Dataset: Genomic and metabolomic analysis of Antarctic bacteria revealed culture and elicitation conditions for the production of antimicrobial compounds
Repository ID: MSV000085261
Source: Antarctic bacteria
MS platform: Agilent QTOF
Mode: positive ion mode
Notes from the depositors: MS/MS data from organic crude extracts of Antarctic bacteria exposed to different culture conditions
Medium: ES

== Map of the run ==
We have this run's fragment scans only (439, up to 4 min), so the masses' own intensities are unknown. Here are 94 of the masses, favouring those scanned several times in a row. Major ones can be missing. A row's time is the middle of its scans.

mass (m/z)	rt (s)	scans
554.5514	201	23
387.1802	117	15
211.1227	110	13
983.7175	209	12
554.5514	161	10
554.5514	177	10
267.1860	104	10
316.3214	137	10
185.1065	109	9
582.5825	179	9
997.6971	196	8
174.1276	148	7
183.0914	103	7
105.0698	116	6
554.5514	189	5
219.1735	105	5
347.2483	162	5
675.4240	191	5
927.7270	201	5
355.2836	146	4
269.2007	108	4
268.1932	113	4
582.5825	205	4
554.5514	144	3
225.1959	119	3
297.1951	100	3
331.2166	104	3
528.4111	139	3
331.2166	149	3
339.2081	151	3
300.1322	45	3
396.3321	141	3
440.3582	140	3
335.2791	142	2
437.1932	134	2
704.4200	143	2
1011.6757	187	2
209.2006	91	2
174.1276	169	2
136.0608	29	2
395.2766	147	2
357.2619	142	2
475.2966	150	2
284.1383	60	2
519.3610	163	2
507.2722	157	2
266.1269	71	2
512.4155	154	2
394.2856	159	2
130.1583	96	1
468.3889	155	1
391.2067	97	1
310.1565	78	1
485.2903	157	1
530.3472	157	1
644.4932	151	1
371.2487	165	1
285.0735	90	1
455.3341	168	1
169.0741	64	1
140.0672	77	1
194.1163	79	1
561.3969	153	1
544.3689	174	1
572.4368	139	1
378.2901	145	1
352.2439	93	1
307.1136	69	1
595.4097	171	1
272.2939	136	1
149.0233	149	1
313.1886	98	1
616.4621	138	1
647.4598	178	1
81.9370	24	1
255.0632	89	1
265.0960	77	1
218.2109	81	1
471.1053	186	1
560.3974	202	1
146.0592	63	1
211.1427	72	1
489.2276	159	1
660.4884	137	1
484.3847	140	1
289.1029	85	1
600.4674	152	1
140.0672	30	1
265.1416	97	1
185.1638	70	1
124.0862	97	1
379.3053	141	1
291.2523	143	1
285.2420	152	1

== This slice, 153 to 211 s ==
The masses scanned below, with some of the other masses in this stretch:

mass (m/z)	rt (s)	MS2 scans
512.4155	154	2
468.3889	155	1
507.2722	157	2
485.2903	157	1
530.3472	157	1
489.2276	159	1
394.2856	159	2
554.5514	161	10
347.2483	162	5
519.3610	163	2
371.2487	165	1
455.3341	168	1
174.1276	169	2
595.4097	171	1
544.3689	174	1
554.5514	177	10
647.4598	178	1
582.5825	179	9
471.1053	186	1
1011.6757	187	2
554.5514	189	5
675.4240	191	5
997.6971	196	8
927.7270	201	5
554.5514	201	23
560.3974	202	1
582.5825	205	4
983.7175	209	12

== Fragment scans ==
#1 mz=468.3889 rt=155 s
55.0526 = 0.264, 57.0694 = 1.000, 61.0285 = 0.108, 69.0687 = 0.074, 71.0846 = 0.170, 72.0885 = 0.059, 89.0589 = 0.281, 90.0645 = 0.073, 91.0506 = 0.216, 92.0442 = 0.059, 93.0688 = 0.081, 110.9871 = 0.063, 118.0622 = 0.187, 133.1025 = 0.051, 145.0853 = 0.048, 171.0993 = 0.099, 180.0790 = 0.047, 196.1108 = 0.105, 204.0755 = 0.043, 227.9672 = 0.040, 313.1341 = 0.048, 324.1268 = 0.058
Ion formula probably C24H54NO7+.
Chance of each structure for C24H50O7 [M+NH4]+:
- Hexaethylene glycol monododecyl ether, CCCCCCCCCCCCOCCOCCOCCOCCOCCOCCO: 0.39
- other: 0.61
Peak assignments:
- 171.0993: C9H15O3+
- 145.0853: C7H13O3+
- 93.0688: C7H9+
- 71.0846: C5H11+
- 69.0687: C5H9+
- 61.0285: C2H5O2+
- 57.0694: C4H9+
- 55.0526: C4H7+

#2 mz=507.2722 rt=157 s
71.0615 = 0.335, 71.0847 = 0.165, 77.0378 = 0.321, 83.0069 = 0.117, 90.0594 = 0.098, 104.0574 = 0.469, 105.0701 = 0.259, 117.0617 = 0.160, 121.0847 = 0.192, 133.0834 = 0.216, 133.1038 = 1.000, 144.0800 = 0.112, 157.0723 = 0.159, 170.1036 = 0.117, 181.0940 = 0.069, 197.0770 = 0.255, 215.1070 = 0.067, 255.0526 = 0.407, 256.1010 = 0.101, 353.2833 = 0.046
Low-mass fragments fit 121.0847 C5H13O3+, 105.0701 C8H9+, 71.0847 C5H11+, 71.0615 C3H7N2+. Formula: undetermined. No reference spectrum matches.

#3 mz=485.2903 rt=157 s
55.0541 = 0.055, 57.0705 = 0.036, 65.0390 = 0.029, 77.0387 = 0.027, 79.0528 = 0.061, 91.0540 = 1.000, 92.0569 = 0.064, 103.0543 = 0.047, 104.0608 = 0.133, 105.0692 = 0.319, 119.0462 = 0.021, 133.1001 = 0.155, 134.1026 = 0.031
[M+H]+ of C29H40O6, probably CCCc1ccc(C2OC(C(O)CO)C3OC(c4ccc(CCC)cc4)OC(CCC)C3O2)cc1.
Chance of each structure for C29H40O6 [M+H]+:
- CCCc1ccc(C2OC(C(O)CO)C3OC(c4ccc(CCC)cc4)OC(CCC)C3O2)cc1: 0.76
- other: 0.24
Peak assignments:
- 133.1001: C10H13+
- 105.0692: C8H9+
- 103.0543: C8H7+
- 91.0540: C7H7+ benzyl/tropylium
- 79.0528: C6H7+
- 55.0541: C4H7+

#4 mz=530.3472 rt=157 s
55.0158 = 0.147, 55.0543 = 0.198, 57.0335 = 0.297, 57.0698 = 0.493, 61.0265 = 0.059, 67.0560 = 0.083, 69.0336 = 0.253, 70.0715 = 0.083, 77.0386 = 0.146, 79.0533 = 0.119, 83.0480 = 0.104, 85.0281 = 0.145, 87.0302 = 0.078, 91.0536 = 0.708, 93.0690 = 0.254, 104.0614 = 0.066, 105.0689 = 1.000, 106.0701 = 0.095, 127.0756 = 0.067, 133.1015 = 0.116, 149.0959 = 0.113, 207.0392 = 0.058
Low-mass fragments fit 133.1015 C10H13+, 77.0386 C6H5+, 57.0698 C4H9+, 57.0335 C3H5O+, 55.0543 C4H7+. Formula candidates: C31H48NO6+, score 0.34. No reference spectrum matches.

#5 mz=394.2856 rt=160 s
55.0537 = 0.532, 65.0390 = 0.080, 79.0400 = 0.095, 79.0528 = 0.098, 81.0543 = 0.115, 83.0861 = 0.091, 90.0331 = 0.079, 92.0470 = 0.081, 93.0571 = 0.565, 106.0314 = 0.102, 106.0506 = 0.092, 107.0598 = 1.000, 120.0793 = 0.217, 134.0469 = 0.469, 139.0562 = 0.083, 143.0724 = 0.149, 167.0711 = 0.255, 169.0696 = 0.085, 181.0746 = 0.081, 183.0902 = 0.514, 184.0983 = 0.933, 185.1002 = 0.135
Low-mass fragments fit 83.0861 C6H11+, 65.0390 C5H5+, 55.0537 C4H7+. Formula: undetermined. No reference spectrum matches.

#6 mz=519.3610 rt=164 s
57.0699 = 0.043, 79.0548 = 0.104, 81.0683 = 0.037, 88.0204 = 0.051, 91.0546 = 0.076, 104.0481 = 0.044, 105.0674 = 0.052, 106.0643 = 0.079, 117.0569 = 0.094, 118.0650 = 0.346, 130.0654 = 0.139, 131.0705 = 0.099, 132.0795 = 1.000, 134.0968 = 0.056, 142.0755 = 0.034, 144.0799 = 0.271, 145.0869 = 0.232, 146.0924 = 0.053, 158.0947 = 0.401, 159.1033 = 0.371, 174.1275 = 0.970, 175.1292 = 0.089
Low-mass fragments fit 174.1275 C12H16N+, 134.0968 C9H12N+, 130.0654 C9H8N+, 118.0650 C8H8N+, 91.0546 C7H7+, 79.0548 C6H7+. Formula: undetermined. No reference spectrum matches.

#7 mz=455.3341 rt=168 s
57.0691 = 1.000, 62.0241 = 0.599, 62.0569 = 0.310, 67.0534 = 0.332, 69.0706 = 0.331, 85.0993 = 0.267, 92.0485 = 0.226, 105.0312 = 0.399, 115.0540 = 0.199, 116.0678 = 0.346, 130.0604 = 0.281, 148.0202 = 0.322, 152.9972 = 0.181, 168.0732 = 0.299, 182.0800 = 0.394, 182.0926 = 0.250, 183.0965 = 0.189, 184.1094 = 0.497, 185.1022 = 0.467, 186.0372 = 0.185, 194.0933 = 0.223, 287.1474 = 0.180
Low-mass fragments fit 115.0540 C9H7+, 85.0993 C6H13+, 69.0706 C5H9+, 57.0691 C4H9+. Formula: undetermined. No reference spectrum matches.

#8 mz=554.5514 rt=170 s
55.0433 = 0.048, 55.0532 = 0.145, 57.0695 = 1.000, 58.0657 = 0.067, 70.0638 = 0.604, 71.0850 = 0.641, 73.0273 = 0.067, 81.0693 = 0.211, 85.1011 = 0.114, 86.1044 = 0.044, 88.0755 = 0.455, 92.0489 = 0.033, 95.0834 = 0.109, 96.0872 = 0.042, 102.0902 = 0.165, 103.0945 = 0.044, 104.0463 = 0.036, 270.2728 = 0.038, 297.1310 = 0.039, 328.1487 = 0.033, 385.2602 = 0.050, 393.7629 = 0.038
Ion formula probably C35H72NO3+.
Peak assignments:
- 85.1011: C6H13+
- 81.0693: C6H9+
- 73.0273: C3H5O2+
- 71.0850: C5H11+
- 57.0695: C4H9+
- 55.0532: C4H7+

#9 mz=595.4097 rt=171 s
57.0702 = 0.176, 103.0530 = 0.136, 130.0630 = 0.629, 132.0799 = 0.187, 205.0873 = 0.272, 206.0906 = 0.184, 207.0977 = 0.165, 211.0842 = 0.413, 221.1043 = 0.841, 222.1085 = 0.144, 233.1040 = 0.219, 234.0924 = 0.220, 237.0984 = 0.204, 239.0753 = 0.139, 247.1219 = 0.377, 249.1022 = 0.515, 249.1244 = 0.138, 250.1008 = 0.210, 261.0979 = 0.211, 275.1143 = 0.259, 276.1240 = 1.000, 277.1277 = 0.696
Low-mass fragments fit 57.0702 C4H9+. Formula: undetermined. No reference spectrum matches.

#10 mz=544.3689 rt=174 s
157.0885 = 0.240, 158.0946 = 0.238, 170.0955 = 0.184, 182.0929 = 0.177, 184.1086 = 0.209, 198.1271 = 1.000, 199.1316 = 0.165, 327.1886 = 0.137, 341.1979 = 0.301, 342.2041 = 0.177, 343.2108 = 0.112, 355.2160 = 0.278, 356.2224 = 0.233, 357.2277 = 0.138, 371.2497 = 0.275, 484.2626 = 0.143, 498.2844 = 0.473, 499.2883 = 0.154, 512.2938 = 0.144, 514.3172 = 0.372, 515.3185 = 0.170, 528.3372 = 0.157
Ion formula probably C38H46N3+.
Chance of each structure for C38H45N3 [M+H]+:
- CC1=CC(C)(C)Nc2ccc(Cc3cc(Cc4ccc5c(c4)C(C)=CC(C)(C)N5)c4c(c3)C(C)=CC(C)(C)N4)cc21: 0.11
- CC1=CC(C)(C)Nc2ccc(C(C)(c3ccc4c(c3)C(C)=CC(C)(C)N4)c3ccc4c(c3)C(C)=CC(C)(C)N4)cc21 (in silico): 0.10
- other: 0.79
Peak assignments:
- 528.3372: C37H42N3+ (loss of CH4)
- 514.3172: C36H40N3+ (loss of C2H6)
- 371.2497: C26H31N2+
- 357.2277: C25H29N2+
- 355.2160: C25H27N2+
- 341.1979: C24H25N2+
- 198.1271: C14H16N+
- 170.0955: C12H12N+
- 158.0946: C11H12N+

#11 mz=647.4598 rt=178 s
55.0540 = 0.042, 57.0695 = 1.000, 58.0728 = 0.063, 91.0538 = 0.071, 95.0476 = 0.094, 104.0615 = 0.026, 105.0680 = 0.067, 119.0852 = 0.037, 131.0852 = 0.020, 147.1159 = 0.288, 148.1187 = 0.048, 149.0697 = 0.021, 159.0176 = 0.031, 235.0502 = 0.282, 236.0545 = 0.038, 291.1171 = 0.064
[M+H]+ of C42H63O3P; best candidate, uncertain: Irgafos 168, CC(C)(C)c1ccc(OP(Oc2ccc(C(C)(C)C)cc2C(C)(C)C)Oc2ccc(C(C)(C)C)cc2C(C)(C)C)c(C(C)(C)C)c1. Class: Benzene and substituted derivatives.
Chance of each structure for C42H63O3P [M+H]+:
- Irgafos 168, CC(C)(C)c1ccc(OP(Oc2ccc(C(C)(C)C)cc2C(C)(C)C)Oc2ccc(C(C)(C)C)cc2C(C)(C)C)c(C(C)(C)C)c1: 0.54
- other: 0.46
Peak assignments:
- 291.1171: C23H15+
- 235.0502: C12H12O3P+
- 147.1159: C11H15+
- 105.0680: C8H9+
- 91.0538: C7H7+
- 57.0695: C4H9+
- 55.0540: C4H7+

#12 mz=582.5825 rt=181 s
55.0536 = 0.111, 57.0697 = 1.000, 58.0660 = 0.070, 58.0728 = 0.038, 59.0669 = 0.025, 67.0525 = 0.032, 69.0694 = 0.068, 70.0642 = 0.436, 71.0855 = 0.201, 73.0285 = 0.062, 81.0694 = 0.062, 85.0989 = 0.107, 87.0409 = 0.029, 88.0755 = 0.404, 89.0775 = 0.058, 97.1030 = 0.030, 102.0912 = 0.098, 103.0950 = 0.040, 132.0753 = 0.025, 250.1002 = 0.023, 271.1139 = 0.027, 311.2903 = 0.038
Formula candidates: C37H76NO3+, score 0.60. If right, neutral C37H75NO3, [M+H]+. Assuming C37H76NO3+: assigned ions: 102.0912 C5H12NO+, 88.0755 C4H10NO+, 81.0694 C6H9+, 73.0285 C3H5O2+, 71.0855 C5H11+, 70.0642 C4H8N+, 69.0694 C5H9+, 58.0660 C3H8N+, 57.0697 C4H9+, 55.0536 C4H7+. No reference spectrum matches.

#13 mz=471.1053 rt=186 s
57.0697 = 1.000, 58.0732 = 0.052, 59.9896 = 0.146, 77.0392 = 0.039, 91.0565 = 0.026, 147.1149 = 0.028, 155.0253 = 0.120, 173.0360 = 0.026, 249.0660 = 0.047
Low-mass fragments fit 57.0697 C4H9+. Formula candidates: C19H23N2O10S+, score 0.28. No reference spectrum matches.

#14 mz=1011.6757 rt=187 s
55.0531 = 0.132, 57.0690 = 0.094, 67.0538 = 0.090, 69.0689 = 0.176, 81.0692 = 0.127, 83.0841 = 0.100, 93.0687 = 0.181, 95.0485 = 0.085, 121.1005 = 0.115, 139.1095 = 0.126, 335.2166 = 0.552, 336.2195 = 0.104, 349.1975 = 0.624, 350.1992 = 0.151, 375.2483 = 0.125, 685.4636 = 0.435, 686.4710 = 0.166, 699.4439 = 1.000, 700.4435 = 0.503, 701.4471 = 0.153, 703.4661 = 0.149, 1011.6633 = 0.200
Ion formula probably C57H96NaO13+.
Peak assignments:
- 1011.6633: precursor
- 335.2166: C18H32NaO4+
- 139.1095: C7H16NaO+
- 121.1005: C9H13+
- 95.0485: C6H7O+
- 83.0841: C6H11+
- 81.0692: C6H9+
- 69.0689: C5H9+
- 67.0538: C5H7+
- 57.0690: C4H9+
- 55.0531: C4H7+

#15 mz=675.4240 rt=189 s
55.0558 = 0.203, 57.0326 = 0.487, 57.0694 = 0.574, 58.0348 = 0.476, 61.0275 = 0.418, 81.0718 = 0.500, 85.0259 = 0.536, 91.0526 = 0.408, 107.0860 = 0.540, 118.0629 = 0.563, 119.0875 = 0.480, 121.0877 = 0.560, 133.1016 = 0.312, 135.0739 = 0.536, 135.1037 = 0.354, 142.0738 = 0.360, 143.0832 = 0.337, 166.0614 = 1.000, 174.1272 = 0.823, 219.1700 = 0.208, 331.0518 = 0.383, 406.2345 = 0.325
Low-mass fragments fit 107.0860 C8H11+, 61.0275 C2H5O2+, 57.0694 C4H9+, 57.0326 C3H5O+. Formula: undetermined. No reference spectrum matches.

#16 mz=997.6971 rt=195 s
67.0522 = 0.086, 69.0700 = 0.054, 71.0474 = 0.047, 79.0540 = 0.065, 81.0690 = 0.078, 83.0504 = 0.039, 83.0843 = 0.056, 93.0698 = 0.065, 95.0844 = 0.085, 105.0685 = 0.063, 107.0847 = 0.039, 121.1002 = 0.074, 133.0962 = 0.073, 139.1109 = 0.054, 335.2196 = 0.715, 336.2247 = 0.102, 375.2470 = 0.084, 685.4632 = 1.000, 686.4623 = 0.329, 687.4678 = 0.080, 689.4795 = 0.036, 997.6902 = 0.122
Ion formula probably C57H98NaO12+.
Peak assignments:
- 997.6902: precursor
- 375.2470: C21H36NaO4+
- 139.1109: C9H15O+
- 121.1002: C9H13+
- 93.0698: C7H9+
- 83.0843: C6H11+
- 81.0690: C6H9+
- 79.0540: C6H7+
- 71.0474: C4H7O+
- 69.0700: C5H9+

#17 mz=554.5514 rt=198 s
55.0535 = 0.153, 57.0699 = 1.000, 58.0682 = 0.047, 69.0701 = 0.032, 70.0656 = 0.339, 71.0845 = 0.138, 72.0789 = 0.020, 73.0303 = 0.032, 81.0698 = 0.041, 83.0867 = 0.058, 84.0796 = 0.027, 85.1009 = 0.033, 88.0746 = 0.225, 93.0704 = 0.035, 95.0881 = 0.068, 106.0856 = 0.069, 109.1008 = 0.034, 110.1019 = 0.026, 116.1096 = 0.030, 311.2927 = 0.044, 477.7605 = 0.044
Ion formula probably C35H72NO3+.
Peak assignments:
- 311.2927: C20H39O2+
- 83.0867: C6H11+
- 81.0698: C6H9+
- 71.0845: C5H11+
- 57.0699: C4H9+
- 55.0535: C4H7+

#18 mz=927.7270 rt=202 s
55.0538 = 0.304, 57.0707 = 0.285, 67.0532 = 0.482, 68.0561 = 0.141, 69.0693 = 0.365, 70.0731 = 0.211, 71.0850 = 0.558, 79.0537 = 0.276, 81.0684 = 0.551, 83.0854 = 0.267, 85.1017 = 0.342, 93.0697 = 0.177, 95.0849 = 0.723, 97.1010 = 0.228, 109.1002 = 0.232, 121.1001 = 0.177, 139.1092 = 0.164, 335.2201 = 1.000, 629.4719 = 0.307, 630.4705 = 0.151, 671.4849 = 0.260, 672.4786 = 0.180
Ion formula probably C55H100NaO9+.
Peak assignments:
- 671.4849: C39H68NaO7+
- 139.1092: C7H16NaO+
- 121.1001: C9H13+
- 109.1002: C8H13+
- 97.1010: C7H13+
- 95.0849: C7H11+
- 93.0697: C7H9+
- 85.1017: C6H13+
- 83.0854: C6H11+
- 79.0537: C6H7+
- 71.0850: C5H11+
- 69.0693: C5H9+
- 57.0707: C4H9+
- 55.0538: C4H7+

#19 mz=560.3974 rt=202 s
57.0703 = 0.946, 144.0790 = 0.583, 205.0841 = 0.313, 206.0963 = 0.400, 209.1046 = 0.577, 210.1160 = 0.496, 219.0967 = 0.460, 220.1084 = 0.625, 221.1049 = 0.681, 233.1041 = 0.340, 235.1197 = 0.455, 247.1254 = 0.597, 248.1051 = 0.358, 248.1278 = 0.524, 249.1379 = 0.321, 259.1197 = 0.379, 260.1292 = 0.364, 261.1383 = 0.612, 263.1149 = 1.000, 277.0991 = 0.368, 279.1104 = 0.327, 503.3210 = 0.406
Low-mass fragments fit 57.0703 C4H9+. Formula: undetermined. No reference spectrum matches.

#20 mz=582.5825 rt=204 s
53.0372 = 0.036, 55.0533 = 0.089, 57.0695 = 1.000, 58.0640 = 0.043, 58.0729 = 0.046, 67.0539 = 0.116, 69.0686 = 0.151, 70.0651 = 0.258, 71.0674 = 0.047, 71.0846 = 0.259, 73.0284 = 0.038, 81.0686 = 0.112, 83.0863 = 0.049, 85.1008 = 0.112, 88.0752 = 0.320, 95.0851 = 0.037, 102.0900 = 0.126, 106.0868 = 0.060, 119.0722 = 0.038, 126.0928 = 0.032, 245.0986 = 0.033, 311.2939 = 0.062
Formula candidates: C37H76NO3+, score 0.56. If right, neutral C37H75NO3, [M+H]+. Assuming C37H76NO3+: fragments: 311.2939 C20H39O2+, 106.0868 C4H12NO2+, 102.0900 C5H12NO+, 88.0752 C4H10NO+, 85.1008 C6H13+, 83.0863 C6H11+, 81.0686 C6H9+, 71.0846 C5H11+, 70.0651 C4H8N+, 69.0686 C5H9+, 67.0539 C5H7+, 58.0640 C3H8N+, 57.0695 C4H9+, 55.0533 C4H7+. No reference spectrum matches.

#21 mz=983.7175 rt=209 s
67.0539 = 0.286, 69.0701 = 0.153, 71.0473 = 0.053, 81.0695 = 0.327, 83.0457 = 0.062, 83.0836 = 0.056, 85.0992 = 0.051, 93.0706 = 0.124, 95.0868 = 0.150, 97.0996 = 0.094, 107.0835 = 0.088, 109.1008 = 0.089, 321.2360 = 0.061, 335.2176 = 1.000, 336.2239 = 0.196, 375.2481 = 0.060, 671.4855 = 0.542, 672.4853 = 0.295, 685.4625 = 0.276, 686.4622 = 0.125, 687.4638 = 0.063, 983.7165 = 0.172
Likely formula C57H100O11 ([M+Na]+, ion C57H100NaO11+). Class: Glycerolipids.
Peak assignments:
- 983.7165: precursor
- 321.2360: C18H34NaO3+
- 109.1008: C8H13+
- 97.0996: C7H13+
- 95.0868: C7H11+
- 93.0706: C7H9+
- 83.0836: C6H11+
- 83.0457: C3H8NaO+
- 81.0695: C6H9+
- 71.0473: C4H7O+
- 69.0701: C5H9+
- 67.0539: C5H7+

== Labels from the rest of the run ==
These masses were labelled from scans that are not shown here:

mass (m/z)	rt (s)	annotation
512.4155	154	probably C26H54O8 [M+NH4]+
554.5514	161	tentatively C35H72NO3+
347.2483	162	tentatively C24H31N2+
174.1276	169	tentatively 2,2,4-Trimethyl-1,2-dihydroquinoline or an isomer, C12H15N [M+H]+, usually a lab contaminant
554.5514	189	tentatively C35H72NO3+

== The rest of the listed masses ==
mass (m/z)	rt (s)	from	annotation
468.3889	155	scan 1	tentatively C24H54NO7+
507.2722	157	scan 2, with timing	probably [M+Na]+ of the molecule that gives 485.2903 (C29H40O6)
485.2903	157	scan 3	likely CCCc1ccc(C2OC(C(O)CO)C3OC(c4ccc(CCC)cc4)OC(CCC)C3O2)cc1, C29H40O6 [M+H]+
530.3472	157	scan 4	unknown
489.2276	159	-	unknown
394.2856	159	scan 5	unknown
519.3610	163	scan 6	unknown
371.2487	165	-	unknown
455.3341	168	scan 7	unknown
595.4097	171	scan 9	unknown
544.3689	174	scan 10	tentatively C38H46N3+
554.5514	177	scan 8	tentatively C35H72NO3+
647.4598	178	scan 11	tentatively Irgafos 168, C42H63O3P [M+H]+, usually a lab contaminant
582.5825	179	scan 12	unknown
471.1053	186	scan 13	unknown
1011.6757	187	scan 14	tentatively C57H96NaO13+
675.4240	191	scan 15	unknown
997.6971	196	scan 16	tentatively C57H98NaO12+
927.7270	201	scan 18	tentatively C55H100NaO9+
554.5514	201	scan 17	tentatively C35H72NO3+
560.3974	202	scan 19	unknown
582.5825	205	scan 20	unknown
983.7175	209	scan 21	probably C57H100O11 [M+Na]+

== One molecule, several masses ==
- At 157 s, 2 masses probably come from one molecule, likely CCCc1ccc(C2OC(C(O)CO)C3OC(c4ccc(CCC)cc4)OC(CCC)C3O2)cc1 (C29H40O6): 485.2903 [M+H]+ and 507.2722 [M+Na]+.